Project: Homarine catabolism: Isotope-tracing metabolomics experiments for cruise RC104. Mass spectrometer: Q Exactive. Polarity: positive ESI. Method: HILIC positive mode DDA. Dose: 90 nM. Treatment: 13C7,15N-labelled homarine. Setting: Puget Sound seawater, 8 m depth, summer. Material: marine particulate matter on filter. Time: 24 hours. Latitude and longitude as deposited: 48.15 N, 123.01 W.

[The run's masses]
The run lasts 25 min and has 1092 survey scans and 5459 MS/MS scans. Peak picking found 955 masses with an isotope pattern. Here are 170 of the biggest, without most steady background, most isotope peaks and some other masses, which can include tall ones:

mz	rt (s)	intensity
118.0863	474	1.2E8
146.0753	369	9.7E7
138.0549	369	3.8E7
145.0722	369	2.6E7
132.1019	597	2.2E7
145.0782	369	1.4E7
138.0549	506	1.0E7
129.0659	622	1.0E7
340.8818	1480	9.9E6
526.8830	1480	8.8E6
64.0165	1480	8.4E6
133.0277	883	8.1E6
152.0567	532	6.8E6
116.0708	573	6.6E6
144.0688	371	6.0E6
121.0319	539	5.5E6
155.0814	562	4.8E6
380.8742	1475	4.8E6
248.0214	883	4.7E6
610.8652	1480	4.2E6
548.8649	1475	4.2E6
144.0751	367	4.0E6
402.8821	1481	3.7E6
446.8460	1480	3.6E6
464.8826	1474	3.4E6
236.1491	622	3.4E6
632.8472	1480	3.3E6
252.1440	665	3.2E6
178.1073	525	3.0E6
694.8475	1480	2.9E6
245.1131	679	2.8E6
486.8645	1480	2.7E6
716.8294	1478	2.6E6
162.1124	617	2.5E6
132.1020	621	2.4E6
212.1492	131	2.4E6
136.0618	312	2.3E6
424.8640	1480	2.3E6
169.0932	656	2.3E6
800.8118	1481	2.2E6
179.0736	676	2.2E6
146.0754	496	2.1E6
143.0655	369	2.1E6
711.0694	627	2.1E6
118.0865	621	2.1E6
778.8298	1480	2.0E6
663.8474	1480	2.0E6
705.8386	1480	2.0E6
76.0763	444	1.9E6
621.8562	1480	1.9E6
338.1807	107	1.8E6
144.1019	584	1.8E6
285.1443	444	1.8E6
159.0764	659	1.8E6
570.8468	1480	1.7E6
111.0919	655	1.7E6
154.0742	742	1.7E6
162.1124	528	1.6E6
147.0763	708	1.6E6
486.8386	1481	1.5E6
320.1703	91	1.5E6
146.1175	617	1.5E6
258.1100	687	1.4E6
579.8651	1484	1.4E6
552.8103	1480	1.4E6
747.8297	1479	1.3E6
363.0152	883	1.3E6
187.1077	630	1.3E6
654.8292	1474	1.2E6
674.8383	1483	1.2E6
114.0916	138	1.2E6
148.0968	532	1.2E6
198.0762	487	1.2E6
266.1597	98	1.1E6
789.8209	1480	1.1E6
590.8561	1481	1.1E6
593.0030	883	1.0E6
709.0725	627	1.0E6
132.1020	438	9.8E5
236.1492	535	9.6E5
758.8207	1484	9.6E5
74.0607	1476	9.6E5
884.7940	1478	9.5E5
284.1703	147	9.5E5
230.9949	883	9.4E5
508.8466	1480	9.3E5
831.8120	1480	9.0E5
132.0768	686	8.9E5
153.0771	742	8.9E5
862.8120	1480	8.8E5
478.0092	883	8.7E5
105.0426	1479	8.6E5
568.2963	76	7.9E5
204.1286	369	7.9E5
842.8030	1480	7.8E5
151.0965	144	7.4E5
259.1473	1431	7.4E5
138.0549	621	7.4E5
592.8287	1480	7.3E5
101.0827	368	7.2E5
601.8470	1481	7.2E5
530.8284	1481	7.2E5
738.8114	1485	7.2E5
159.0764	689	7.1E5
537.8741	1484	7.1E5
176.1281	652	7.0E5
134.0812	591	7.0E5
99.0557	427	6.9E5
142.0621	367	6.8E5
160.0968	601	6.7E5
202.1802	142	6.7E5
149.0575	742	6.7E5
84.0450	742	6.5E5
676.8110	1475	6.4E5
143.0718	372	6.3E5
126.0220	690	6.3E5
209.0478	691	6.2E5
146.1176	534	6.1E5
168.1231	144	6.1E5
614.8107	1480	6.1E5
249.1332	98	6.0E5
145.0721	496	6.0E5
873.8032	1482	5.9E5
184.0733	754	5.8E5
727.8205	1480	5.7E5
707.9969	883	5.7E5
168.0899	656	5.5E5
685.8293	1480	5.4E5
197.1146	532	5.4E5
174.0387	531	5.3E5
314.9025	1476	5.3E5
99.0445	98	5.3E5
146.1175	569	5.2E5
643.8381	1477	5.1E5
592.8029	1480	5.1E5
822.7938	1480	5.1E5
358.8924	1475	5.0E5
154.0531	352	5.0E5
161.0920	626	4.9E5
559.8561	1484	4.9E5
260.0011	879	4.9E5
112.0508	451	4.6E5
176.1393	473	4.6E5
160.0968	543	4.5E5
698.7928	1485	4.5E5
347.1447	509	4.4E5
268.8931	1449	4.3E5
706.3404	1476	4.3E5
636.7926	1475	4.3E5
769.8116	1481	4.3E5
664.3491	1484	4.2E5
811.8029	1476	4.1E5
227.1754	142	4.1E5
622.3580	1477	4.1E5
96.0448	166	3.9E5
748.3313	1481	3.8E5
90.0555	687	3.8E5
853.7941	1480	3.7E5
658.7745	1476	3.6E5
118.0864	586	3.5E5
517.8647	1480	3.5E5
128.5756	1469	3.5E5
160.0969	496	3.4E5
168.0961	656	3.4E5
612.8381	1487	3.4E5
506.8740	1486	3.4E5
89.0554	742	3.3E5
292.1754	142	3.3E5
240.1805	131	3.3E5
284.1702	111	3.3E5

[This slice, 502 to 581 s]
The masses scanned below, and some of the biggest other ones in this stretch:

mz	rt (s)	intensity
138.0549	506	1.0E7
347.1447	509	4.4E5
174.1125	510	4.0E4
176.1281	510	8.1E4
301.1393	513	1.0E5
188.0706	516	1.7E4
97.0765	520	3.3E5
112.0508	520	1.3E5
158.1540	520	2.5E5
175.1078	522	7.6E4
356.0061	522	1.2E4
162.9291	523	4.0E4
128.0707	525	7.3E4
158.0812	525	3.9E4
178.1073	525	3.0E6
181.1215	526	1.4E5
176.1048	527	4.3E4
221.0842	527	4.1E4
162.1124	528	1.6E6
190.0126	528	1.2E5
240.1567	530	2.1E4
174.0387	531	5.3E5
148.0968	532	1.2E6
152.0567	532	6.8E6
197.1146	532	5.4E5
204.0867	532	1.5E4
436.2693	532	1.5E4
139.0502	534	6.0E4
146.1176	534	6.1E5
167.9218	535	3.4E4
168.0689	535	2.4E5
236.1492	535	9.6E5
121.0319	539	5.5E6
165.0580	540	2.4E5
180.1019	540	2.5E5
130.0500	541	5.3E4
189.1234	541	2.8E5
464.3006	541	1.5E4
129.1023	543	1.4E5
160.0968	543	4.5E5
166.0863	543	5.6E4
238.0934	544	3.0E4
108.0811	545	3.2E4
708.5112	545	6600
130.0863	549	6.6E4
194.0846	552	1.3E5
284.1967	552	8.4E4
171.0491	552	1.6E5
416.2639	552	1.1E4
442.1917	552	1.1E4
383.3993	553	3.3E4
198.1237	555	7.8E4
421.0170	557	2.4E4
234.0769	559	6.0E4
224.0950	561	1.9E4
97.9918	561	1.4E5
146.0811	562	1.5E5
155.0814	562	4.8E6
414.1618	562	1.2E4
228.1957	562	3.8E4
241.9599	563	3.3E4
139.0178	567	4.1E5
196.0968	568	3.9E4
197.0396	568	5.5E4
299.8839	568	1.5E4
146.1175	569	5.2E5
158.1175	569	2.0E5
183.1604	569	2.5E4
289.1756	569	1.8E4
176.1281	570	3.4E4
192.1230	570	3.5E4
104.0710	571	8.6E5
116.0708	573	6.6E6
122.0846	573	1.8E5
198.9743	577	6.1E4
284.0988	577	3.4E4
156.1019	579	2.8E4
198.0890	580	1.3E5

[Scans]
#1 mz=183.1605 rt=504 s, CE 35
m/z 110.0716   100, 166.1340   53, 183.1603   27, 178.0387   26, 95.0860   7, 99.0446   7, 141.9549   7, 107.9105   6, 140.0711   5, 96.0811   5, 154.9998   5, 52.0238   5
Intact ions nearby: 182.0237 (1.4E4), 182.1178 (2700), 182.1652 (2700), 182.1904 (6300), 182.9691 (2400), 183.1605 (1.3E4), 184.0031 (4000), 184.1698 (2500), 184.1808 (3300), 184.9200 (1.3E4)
Composition C9H19N4+; not identified further. (p = 1.00).
Peaks:
- 183.1603: C9H19N4+ precursor
- 166.1340: C9H16N3+ (loss of NH3)
- 110.0716: C5H8N3+ (loss of C4H11N)
- 96.0811: C6H10N+ (loss of C3H9N3)
- 95.0860: C7H11+ (loss of C2H8N4)

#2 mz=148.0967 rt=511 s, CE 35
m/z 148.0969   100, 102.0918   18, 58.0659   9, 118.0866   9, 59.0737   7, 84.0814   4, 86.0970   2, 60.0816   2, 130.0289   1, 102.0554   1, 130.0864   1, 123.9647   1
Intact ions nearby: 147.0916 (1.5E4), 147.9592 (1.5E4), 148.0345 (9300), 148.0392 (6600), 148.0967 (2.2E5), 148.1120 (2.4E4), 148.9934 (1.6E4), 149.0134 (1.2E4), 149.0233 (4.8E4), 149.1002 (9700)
Composition C6H14NO3+; not identified further. (p = 1.00). Likely class: Carboxylic acids and derivatives.
Peaks:
- 148.0969: C6H14NO3+ precursor
- 130.0864: C6H12NO2+ (loss of H2O)
- 118.0866: C5H12NO2+ (loss of CH2O)
- 102.0918: C5H12NO+ (loss of CH2O2)
- 102.0554: C4H8NO2+ (loss of C2H6O)
- 86.0970: C5H12N+ (loss of CH2O3)
- 84.0814: C5H10N+ (loss of CH2O2 + H2O)
- 60.0816: C3H10N+ (loss of C3H4O3)
- 58.0659: C3H8N+ (loss of C3H6O3)

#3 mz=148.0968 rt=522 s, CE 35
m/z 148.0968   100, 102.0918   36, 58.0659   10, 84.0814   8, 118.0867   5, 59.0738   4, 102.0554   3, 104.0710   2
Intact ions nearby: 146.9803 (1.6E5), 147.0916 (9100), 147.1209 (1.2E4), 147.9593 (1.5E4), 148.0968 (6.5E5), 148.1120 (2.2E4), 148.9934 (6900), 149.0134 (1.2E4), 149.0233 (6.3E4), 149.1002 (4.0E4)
Composition C6H14NO3+; not identified further. (p = 1.00). Likely class: Carboxylic acids and derivatives.
Peaks:
- 148.0968: C6H14NO3+ precursor
- 118.0867: C5H12NO2+ (loss of CH2O)
- 104.0710: C4H10NO2+ (loss of C2H4O)
- 102.0918: C5H12NO+ (loss of CH2O2)
- 102.0554: C4H8NO2+ (loss of C2H6O)
- 84.0814: C5H10N+ (loss of CH2O2 + H2O)
- 58.0659: C3H8N+ (loss of C3H6O3)

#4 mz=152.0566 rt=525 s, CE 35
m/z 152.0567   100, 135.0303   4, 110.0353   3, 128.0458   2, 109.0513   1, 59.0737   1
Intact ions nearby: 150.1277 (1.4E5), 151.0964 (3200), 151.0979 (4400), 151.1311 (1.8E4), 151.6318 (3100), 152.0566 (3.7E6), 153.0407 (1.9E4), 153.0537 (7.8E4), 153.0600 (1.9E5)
Composition C5H6N5O+; not identified further. (p = 1.00).
Peaks:
- 152.0567: C5H6N5O+ precursor
- 135.0303: C5H3N4O+ (loss of NH3)
- 110.0353: C4H4N3O+ (loss of CH2N2)
- 109.0513: C4H5N4+ (loss of HNCO)

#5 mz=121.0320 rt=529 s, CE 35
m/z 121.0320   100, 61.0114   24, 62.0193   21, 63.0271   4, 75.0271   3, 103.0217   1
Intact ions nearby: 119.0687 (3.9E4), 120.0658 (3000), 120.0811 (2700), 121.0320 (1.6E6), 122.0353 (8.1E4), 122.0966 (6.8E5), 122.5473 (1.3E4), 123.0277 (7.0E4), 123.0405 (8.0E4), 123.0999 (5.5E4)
Ion C4H9O2S+, likely [M+H]+ of C4H8O2S; structure open. (p = 0.96). Likely class: Carboxylic acids and derivatives.
Peaks:
- 121.0320: C4H9O2S+ precursor
- 103.0217: C4H7OS+ (loss of H2O)
- 75.0271: C3H7S+ (loss of CH2O2)
- 63.0271: C2H7S+ (loss of C2H2O2)
- 61.0114: C2H5S+ (loss of C2H4O2)

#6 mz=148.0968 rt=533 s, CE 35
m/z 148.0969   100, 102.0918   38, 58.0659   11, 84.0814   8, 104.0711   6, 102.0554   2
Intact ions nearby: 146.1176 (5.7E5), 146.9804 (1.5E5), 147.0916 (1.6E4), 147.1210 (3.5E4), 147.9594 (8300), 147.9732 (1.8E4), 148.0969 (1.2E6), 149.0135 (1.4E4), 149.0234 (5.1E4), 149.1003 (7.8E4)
Composition C6H14NO3+; not identified further. (p = 1.00). Likely class: Carboxylic acids and derivatives.
Peaks:
- 148.0969: C6H14NO3+ precursor
- 104.0711: C4H10NO2+ (loss of C2H4O)
- 102.0918: C5H12NO+ (loss of CH2O2)
- 102.0554: C4H8NO2+ (loss of C2H6O)
- 84.0814: C5H10N+ (loss of CH2O2 + H2O)
- 58.0659: C3H8N+ (loss of C3H6O3)

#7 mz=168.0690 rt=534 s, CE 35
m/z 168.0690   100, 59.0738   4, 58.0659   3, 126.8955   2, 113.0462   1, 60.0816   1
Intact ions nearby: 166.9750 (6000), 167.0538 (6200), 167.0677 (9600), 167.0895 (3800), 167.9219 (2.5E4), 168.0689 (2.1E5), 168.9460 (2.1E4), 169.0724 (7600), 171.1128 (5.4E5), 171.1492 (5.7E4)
Composition C5H14NO3S+; not identified further. (p = 0.97). Likely class: Organic sulfonic acids and derivatives.
Peaks:
- 168.0690: C5H14NO3S+ precursor
- 60.0816: C3H10N+
- 58.0659: C3H8N+
Candidates, with the chance of each:
- trimethyl(2-sulfoethyl)azanium, C[N+](C)(C)CCS(=O)(=O)[O-] as [M+H]+ 0.47
- methoxysulfonylmethyl(trimethyl)azanium, COS(=O)(=O)C[N+](C)(C)C as [M]+ 0.06
- something else 0.47

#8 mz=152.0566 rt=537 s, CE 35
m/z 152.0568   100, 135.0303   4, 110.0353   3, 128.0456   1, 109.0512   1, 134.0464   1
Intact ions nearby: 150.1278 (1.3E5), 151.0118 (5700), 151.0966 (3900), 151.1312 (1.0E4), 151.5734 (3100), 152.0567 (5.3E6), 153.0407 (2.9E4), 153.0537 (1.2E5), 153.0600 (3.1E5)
Level 2: guanine | C5H5N5O | [M+H]+ | N=c1nc(O)c2nc[nH]c2[nH]1. (Organoheterocyclic compounds > Imidazopyrimidines).
Peaks:
- 152.0568: C5H6N5O+ precursor
- 135.0303: C5H3N4O+ (loss of NH3)
- 134.0464: C5H4N5+ (loss of H2O)
- 110.0353: C4H4N3O+ (loss of CH2N2)
- 109.0512: C4H5N4+ (loss of HNCO)

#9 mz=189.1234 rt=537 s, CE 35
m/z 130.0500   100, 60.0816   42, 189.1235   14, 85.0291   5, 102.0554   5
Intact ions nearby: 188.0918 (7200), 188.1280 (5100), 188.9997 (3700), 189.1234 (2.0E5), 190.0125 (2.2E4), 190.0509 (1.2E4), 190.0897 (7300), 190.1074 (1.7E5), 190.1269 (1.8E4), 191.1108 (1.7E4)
Composition C8H17N2O3+; not identified further. (p = 1.00).
Peaks:
- 189.1235: C8H17N2O3+ precursor
- 130.0500: C5H8NO3+ (loss of C3H9N)
- 102.0554: C4H8NO2+ (loss of C4H9NO)
- 85.0291: C4H5O2+
- 60.0816: C3H10N+

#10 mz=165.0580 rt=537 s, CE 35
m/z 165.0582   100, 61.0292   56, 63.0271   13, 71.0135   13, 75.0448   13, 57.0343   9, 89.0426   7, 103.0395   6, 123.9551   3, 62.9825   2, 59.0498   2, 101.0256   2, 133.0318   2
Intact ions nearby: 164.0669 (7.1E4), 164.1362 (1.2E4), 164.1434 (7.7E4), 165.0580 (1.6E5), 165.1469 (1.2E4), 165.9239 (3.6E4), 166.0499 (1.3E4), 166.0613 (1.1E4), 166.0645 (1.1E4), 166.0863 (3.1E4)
Ion C6H13O3S+, likely [M]+ of C6H13O3S; structure open. (p = 0.81).
Peaks:
- 165.0582: C6H13O3S+ precursor
- 133.0318: C5H9O2S+ (loss of CH4O)
- 103.0395: C4H7O3+ (loss of C2H6S)
- 89.0426: C4H9S+ (loss of C2H4O3)
- 75.0448: C3H7O2+ (loss of C3H6OS)
- 71.0135: C3H3O2+
- 63.0271: C2H7S+
- 61.0292: C2H5O2+
- 59.0498: C3H7O+
- 57.0343: C3H5O+
Candidates for C6H13O3S [M]+, with the chance of each:
- 3-di-methylsulfonio-2-methoxypropanoate, COC(C[S+](C)C)C(=O)O 0.19
- COC(=O)C(O)C[S+](C)C (in silico) 0.09
- something else 0.72

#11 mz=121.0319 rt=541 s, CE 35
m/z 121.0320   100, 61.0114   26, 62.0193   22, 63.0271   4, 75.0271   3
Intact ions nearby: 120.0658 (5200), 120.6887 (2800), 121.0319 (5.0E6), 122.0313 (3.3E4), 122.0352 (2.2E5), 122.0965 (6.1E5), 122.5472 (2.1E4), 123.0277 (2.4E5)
Ion C4H9O2S+, likely [M+H]+ of C4H8O2S; structure open. (p = 0.96). Likely class: Carboxylic acids and derivatives.
Peaks:
- 121.0320: C4H9O2S+ precursor
- 75.0271: C3H7S+ (loss of CH2O2)
- 63.0271: C2H7S+ (loss of C2H2O2)
- 61.0114: C2H5S+ (loss of C2H4O2)

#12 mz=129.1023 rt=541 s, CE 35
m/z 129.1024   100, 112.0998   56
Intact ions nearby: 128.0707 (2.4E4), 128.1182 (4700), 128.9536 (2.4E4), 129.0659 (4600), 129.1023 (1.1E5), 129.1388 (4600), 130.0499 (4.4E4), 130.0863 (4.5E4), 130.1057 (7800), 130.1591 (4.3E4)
Composition C6H13N2O+; not identified further. (p = 0.91)

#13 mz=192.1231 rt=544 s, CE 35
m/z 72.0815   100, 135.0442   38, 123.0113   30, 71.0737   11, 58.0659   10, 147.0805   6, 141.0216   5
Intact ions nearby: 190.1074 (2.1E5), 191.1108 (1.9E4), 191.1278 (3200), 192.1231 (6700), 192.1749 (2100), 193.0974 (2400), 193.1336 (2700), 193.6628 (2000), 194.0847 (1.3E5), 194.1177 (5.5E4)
Composition C8H18NO4+; not identified further. (p = 0.97).
Peaks:
- 72.0815: C4H10N+
- 58.0659: C3H8N+

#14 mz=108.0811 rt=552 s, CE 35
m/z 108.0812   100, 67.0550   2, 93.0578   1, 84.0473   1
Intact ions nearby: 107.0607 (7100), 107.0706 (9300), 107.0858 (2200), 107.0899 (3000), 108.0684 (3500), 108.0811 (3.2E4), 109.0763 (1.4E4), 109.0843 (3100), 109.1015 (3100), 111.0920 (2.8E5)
Composition C7H10N+; not identified further. (p = 0.92).
Peaks:
- 108.0812: C7H10N+ precursor
- 93.0578: C6H7N+•
- 67.0550: C5H7+ (loss of C2H3N)

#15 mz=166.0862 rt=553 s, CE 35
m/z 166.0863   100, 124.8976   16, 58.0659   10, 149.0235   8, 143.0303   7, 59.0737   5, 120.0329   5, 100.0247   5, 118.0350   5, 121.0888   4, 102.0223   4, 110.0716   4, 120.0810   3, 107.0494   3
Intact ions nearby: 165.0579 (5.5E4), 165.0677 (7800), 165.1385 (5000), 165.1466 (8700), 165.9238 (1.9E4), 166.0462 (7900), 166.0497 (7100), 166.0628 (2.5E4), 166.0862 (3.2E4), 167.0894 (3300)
Composition C9H12NO2+; not identified further. The spectrum may be mixed.

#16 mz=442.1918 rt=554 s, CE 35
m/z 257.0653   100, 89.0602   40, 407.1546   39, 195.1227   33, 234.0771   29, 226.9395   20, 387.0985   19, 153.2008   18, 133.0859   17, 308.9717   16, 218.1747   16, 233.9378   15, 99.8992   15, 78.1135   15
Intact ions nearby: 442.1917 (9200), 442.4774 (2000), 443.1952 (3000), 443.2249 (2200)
Low-mass fragments fit 133.0859 C6H13O3+, 89.0602 C4H9O2+. Formula: undetermined. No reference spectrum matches.

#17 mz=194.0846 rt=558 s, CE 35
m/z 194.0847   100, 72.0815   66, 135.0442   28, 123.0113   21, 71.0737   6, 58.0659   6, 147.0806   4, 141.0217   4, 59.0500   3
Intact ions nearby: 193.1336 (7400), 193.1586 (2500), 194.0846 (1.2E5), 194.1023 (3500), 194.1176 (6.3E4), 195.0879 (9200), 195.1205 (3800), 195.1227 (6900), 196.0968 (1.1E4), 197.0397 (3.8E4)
Tentative composition C7H16NO3S+. (p = 0.77).
Peaks:
- 194.0847: C7H16NO3S+ precursor
- 123.0113: C3H7O3S+ (loss of C4H9N)
- 72.0815: C4H10N+
- 59.0500: C3H7O+
- 58.0659: C3H8N+

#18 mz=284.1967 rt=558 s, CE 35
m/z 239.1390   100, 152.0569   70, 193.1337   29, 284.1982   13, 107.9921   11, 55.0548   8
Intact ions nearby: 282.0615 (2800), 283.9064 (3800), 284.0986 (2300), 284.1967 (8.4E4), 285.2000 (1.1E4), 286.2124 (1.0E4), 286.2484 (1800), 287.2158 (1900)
Tentative composition C14H26N3O3+. A better scan would help confirm this. (p = 0.84).
Peaks:
- 284.1982: C14H26N3O3+ precursor
- 239.1390: C12H19N2O3+ (loss of C2H7N)
- 193.1337: C11H17N2O+ (loss of C3H9NO2)
- 55.0548: C4H7+

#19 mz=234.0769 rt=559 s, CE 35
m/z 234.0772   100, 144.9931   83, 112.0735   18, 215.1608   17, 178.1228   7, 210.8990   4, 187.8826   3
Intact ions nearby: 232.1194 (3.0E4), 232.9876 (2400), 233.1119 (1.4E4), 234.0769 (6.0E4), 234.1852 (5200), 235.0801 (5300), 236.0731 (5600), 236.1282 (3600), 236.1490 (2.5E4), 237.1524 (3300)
[M+Na]+ of C7H17NO4S; best candidate, uncertain: C[N+](C)(CCO)CCCS(=O)(=O)[O-]. (p = 0.53). Likely class: Organic sulfonic acids and derivatives.
Peaks:
- 234.0772: C7H17NNaO4S+ precursor
- 144.9931: C3H6NaO3S+ (loss of C4H11NO)
- 112.0735: C4H11NNaO+
Candidates for C7H17NO4S [M+Na]+, with the chance of each:
- C[N+](C)(CCO)CCCS(=O)(=O)[O-] 0.53
- something else 0.47

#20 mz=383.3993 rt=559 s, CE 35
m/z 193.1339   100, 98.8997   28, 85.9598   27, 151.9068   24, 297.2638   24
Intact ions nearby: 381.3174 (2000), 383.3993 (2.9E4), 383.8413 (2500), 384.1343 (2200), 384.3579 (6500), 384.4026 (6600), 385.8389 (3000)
Ranked ion formulas (unconfirmed): C24H51N2O+ 0.40. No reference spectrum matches.

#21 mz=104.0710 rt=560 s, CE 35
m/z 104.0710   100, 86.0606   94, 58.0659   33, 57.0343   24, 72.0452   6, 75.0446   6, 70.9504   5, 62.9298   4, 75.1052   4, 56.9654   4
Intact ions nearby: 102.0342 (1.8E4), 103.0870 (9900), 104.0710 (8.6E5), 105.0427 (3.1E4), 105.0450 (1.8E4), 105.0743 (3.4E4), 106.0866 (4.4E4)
[M+H]+ of C4H9NO2, probably 3-aminoisobutanoic acid, CC(CN)C(=O)O. (p = 0.79).
Peaks:
- 104.0710: C4H10NO2+ precursor
- 86.0606: C4H8NO+ (loss of H2O)
- 75.0446: C3H7O2+ (loss of CH3N)
- 72.0452: C3H6NO+ (loss of CH4O)
- 58.0659: C3H8N+ (loss of CH2O2)
- 57.0343: C3H5O+ (loss of CH5NO)
Candidates for C4H9NO2 [M+H]+, with the chance of each:
- 3-aminoisobutanoic acid, CC(CN)C(=O)O 0.79
- something else 0.21

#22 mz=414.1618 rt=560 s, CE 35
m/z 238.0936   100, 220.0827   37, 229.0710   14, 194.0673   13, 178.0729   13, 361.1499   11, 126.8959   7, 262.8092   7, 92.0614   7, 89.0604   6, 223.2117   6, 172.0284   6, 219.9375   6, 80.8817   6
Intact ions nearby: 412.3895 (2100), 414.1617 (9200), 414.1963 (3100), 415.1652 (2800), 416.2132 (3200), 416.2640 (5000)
Ion C16H24N5O8+, likely [M+H]+ of C16H23N5O8; structure open. (p = 0.92). Likely class: Pteridines and derivatives.
Peaks:
- 361.1499: C14H23N3O8+•
- 229.0710: C10H13O6+
- 178.0729: C7H8N5O+
- 89.0604: C4H9O2+

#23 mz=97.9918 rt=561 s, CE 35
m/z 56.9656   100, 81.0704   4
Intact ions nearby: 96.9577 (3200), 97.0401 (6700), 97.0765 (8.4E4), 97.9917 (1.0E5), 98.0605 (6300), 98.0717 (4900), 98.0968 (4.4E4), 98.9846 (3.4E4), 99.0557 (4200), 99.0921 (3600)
Likely inorganic or metal-containing ion. (p = 0.80)

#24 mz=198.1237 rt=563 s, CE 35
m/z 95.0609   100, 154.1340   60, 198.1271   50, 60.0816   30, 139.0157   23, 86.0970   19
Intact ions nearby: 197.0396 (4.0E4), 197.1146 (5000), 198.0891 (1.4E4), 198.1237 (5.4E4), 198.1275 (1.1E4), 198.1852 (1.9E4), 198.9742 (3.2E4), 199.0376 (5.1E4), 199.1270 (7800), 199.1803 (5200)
[M+H]+ of C9H15N3O2; best candidate, uncertain: Hercynine, C[N+](C)(C)C(Cc1cnc[nH]1)C(=O)[O-]. (p = 0.69). Likely class: Carboxylic acids and derivatives.
Peaks:
- 154.1340: C8H16N3+ (loss of CO2)
- 95.0609: C5H7N2+
- 86.0970: C5H12N+
- 60.0816: C3H10N+
Candidates for C9H15N3O2 [M+H]+, with the chance of each:
- Hercynine, C[N+](C)(C)C(Cc1cnc[nH]1)C(=O)[O-] 0.69
- something else 0.31

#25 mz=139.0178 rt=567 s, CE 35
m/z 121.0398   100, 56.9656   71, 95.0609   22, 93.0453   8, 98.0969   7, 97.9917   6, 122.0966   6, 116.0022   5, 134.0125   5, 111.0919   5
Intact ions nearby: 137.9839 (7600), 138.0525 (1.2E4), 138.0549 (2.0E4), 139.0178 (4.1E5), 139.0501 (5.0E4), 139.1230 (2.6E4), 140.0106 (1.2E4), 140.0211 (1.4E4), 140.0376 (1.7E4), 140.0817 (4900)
Reads as calcium adduct ion (CaC4H7N2O+). A better scan would help confirm this. (p = 0.90)

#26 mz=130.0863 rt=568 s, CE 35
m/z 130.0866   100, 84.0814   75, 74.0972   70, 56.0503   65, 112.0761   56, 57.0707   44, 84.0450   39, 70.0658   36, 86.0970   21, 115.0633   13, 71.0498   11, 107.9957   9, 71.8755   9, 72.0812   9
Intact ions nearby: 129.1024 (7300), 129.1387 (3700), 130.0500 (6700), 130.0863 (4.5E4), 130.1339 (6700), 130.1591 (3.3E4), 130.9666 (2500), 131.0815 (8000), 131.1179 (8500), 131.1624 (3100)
Ion C6H12NO2+, likely [M+H]+ of C6H11NO2; structure open. A better scan would help confirm this. (p = 0.81) The spectrum may be mixed.
Peaks:
- 130.0866: C6H12NO2+ precursor
- 112.0761: C6H10NO+ (loss of H2O)
- 86.0970: C5H12N+ (loss of CO2)
- 84.0814: C5H10N+ (loss of CH2O2)
- 84.0450: C4H6NO+ (loss of C2H6O)
- 74.0972: C4H12N+ (loss of C2O2)
- 72.0812: C4H10N+ (loss of C2H2O2)
- 71.0498: C4H7O+ (loss of C2H5NO)
- 70.0658: C4H8N+ (loss of C2H4O2)
- 57.0707: C4H9+ (loss of C2H3NO2)
- 56.0503: C3H6N+ (loss of C3H6O2)

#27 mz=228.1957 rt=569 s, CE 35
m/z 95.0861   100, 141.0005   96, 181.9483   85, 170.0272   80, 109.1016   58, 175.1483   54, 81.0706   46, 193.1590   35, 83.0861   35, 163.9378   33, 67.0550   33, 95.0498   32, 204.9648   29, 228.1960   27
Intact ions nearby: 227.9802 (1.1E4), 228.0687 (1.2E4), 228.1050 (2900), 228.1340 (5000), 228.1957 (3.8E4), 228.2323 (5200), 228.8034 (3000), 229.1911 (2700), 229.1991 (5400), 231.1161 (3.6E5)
Tentative composition C13H26NO2+. (p = 0.77) The spectrum may be mixed.
Peaks:
- 228.1960: C13H26NO2+ precursor
- 193.1590: C13H21O+ (loss of H2O + NH3)
- 175.1483: C13H19+ (loss of 2 H2O + NH3)
- 109.1016: C8H13+
- 95.0861: C7H11+
- 95.0498: C6H7O+
- 83.0861: C6H11+
- 81.0706: C6H9+
- 67.0550: C5H7+

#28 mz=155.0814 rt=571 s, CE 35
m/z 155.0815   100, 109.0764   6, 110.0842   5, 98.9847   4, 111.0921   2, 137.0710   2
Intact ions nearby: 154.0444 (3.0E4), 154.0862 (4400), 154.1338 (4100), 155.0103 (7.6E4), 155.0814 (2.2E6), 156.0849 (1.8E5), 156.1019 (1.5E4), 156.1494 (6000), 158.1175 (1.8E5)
Ion C7H11N2O2+, likely [M+H]+ of C7H10N2O2; structure open. (p = 0.76).
Peaks:
- 155.0815: C7H11N2O2+ precursor
- 137.0710: C7H9N2O+ (loss of H2O)
- 111.0921: C6H11N2+ (loss of CO2)
- 109.0764: C6H9N2+ (loss of CH2O2)
Candidates for C7H10N2O2 [M+H]+, with the chance of each:
- 2-(3,5-dimethylimidazol-4-yl)acetic acid, Cc1ncn(C)c1CC(=O)O 0.10
- something else 0.90

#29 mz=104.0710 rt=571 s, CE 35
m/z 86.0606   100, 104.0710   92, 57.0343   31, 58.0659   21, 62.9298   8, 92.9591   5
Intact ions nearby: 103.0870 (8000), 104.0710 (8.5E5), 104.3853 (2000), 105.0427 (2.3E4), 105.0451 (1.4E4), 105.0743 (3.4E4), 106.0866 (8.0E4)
[M+H]+ of C4H9NO2, probably 3-aminoisobutanoic acid, CC(CN)C(=O)O. (p = 0.80).
Peaks:
- 104.0710: C4H10NO2+ precursor
- 86.0606: C4H8NO+ (loss of H2O)
- 58.0659: C3H8N+ (loss of CH2O2)
- 57.0343: C3H5O+ (loss of CH5NO)
Candidates for C4H9NO2 [M+H]+, with the chance of each:
- 3-aminoisobutanoic acid, CC(CN)C(=O)O 0.80
- something else 0.20

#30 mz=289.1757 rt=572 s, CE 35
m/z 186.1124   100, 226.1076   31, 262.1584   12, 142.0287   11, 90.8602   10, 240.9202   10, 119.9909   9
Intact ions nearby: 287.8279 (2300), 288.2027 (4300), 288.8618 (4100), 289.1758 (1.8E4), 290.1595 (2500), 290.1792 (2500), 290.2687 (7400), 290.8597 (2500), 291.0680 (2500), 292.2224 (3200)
Tentative composition C13H25N2O5+. (p = 0.51).
Peaks:
- 226.1076: C11H16NO4+
- 186.1124: C9H16NO3+

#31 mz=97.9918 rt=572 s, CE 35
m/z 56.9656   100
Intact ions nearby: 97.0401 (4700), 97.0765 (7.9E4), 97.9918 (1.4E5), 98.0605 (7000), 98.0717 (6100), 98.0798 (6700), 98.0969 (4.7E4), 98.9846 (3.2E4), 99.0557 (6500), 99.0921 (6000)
Likely inorganic or metal-containing ion. (p = 0.80)

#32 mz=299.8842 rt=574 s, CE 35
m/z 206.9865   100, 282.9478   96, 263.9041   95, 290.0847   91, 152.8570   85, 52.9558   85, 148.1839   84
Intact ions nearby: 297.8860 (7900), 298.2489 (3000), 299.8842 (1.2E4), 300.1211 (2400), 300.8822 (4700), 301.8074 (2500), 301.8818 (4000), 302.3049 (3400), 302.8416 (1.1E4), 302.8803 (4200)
Likely inorganic or metal-containing ion. (p = 0.65)

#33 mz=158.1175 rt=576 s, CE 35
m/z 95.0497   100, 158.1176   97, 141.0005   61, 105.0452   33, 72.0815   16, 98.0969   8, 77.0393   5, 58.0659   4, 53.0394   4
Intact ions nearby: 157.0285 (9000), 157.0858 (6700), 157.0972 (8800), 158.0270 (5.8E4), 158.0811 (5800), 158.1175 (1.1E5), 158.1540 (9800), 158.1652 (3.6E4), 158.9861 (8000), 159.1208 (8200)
Ion C8H16NO2+, likely [M+H]+ of C8H15NO2; structure open. (p = 0.71) The spectrum may be mixed.
Peaks:
- 158.1176: C8H16NO2+ precursor
- 98.0969: C6H12N+ (loss of C2H4O2)
- 95.0497: C6H7O+
- 77.0393: C6H5+
- 72.0815: C4H10N+ (loss of C4H6O2)
- 58.0659: C3H8N+
- 53.0394: C4H5+

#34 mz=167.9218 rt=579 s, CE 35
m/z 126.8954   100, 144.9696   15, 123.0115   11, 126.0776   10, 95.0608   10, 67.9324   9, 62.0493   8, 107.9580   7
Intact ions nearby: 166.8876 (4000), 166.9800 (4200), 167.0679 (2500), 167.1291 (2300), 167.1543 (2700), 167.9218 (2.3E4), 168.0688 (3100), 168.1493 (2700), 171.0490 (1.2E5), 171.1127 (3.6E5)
Likely inorganic or metal-containing ion. (p = 0.65)

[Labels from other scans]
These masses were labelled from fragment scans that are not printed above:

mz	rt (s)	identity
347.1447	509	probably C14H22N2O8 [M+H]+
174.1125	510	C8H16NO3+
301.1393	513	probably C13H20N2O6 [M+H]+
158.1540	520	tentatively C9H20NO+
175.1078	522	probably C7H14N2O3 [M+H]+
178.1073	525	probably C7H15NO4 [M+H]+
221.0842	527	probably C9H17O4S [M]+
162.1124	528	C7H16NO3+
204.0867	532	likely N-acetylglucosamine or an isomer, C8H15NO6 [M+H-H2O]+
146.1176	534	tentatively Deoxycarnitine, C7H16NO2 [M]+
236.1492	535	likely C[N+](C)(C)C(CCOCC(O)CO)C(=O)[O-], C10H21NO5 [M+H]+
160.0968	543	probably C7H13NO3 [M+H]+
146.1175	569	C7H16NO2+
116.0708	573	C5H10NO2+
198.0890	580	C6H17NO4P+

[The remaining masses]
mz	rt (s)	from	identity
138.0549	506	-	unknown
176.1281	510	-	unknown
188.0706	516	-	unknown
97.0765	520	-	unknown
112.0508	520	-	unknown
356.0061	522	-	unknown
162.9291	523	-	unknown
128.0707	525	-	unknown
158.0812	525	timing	probably [M+H-NH3]+ of the molecule that gives 175.1078 (C7H14N2O3)
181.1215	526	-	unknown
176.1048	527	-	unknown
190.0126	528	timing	probably [M+K]+ of the molecule that gives 152.0567 (putatively guanine)
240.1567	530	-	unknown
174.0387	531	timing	probably [M+Na]+ of the molecule that gives 152.0567 (putatively guanine)
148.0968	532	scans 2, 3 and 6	C6H14NO3+
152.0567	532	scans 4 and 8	putatively guanine, C5H5N5O [M+H]+
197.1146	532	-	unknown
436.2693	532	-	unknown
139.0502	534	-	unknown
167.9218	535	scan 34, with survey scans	probably an isotope peak of 165.9239
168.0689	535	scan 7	C5H14NO3S+
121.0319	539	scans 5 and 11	probably C4H8O2S [M+H]+
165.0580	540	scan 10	probably C6H13O3S [M]+
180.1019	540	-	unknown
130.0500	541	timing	probably an in-source fragment of the molecule that gives 189.1234 (C8H17N2O3+)
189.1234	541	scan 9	C8H17N2O3+
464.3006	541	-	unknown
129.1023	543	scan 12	C6H13N2O+
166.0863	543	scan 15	probably C9H12NO2+ (the spectrum may be mixed)
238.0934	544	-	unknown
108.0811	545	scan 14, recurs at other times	C7H10N+ (perhaps background, or a peak's tail)
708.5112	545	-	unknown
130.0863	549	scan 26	probably C6H11NO2 [M+H]+ (the spectrum may be mixed)
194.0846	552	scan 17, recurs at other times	tentatively C7H16NO3S+ (perhaps background, or a peak's tail)
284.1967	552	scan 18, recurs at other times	tentatively C14H26N3O3+ (perhaps background, or a peak's tail)
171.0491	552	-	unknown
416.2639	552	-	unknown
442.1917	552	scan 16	unknown
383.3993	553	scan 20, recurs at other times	unknown (perhaps background, or a peak's tail)
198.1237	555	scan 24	tentatively Hercynine, C9H15N3O2 [M+H]+
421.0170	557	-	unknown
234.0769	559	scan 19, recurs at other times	tentatively C[N+](C)(CCO)CCCS(=O)(=O)[O-], C7H17NO4S [M+Na]+, usually a lab contaminant (perhaps background, or a peak's tail)
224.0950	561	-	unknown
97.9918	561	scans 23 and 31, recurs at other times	probably an inorganic or metal-containing ion (perhaps background, or a peak's tail)
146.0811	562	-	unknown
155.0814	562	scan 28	probably C7H10N2O2 [M+H]+
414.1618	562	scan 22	probably C16H23N5O8 [M+H]+
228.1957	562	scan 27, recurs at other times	tentatively C13H26NO2+ (the spectrum may be mixed) (perhaps background, or a peak's tail)
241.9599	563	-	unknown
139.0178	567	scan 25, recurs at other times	probably a calcium adduct ion (perhaps background, or a peak's tail)
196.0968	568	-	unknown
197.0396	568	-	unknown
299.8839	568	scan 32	probably an inorganic or metal-containing ion
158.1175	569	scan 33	probably C8H15NO2 [M+H]+ (the spectrum may be mixed)
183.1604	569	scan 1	C9H19N4+
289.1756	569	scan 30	tentatively C13H25N2O5+
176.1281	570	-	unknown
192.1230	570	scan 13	C8H18NO4+
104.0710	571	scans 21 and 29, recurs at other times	likely 3-aminoisobutanoic acid, C4H9NO2 [M+H]+ (perhaps background, or a peak's tail)
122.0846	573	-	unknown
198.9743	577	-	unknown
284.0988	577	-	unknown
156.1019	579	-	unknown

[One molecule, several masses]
- At 522 s, 2 masses probably come from one molecule, C7H14N2O3: 175.1078 [M+H]+ and 158.0812 [M+H-NH3]+.
- At 532 s, 3 masses probably come from one molecule, putatively guanine (C5H5N5O): 152.0567 [M+H]+, 174.0387 [M+Na]+ and 190.0126 [M+K]+.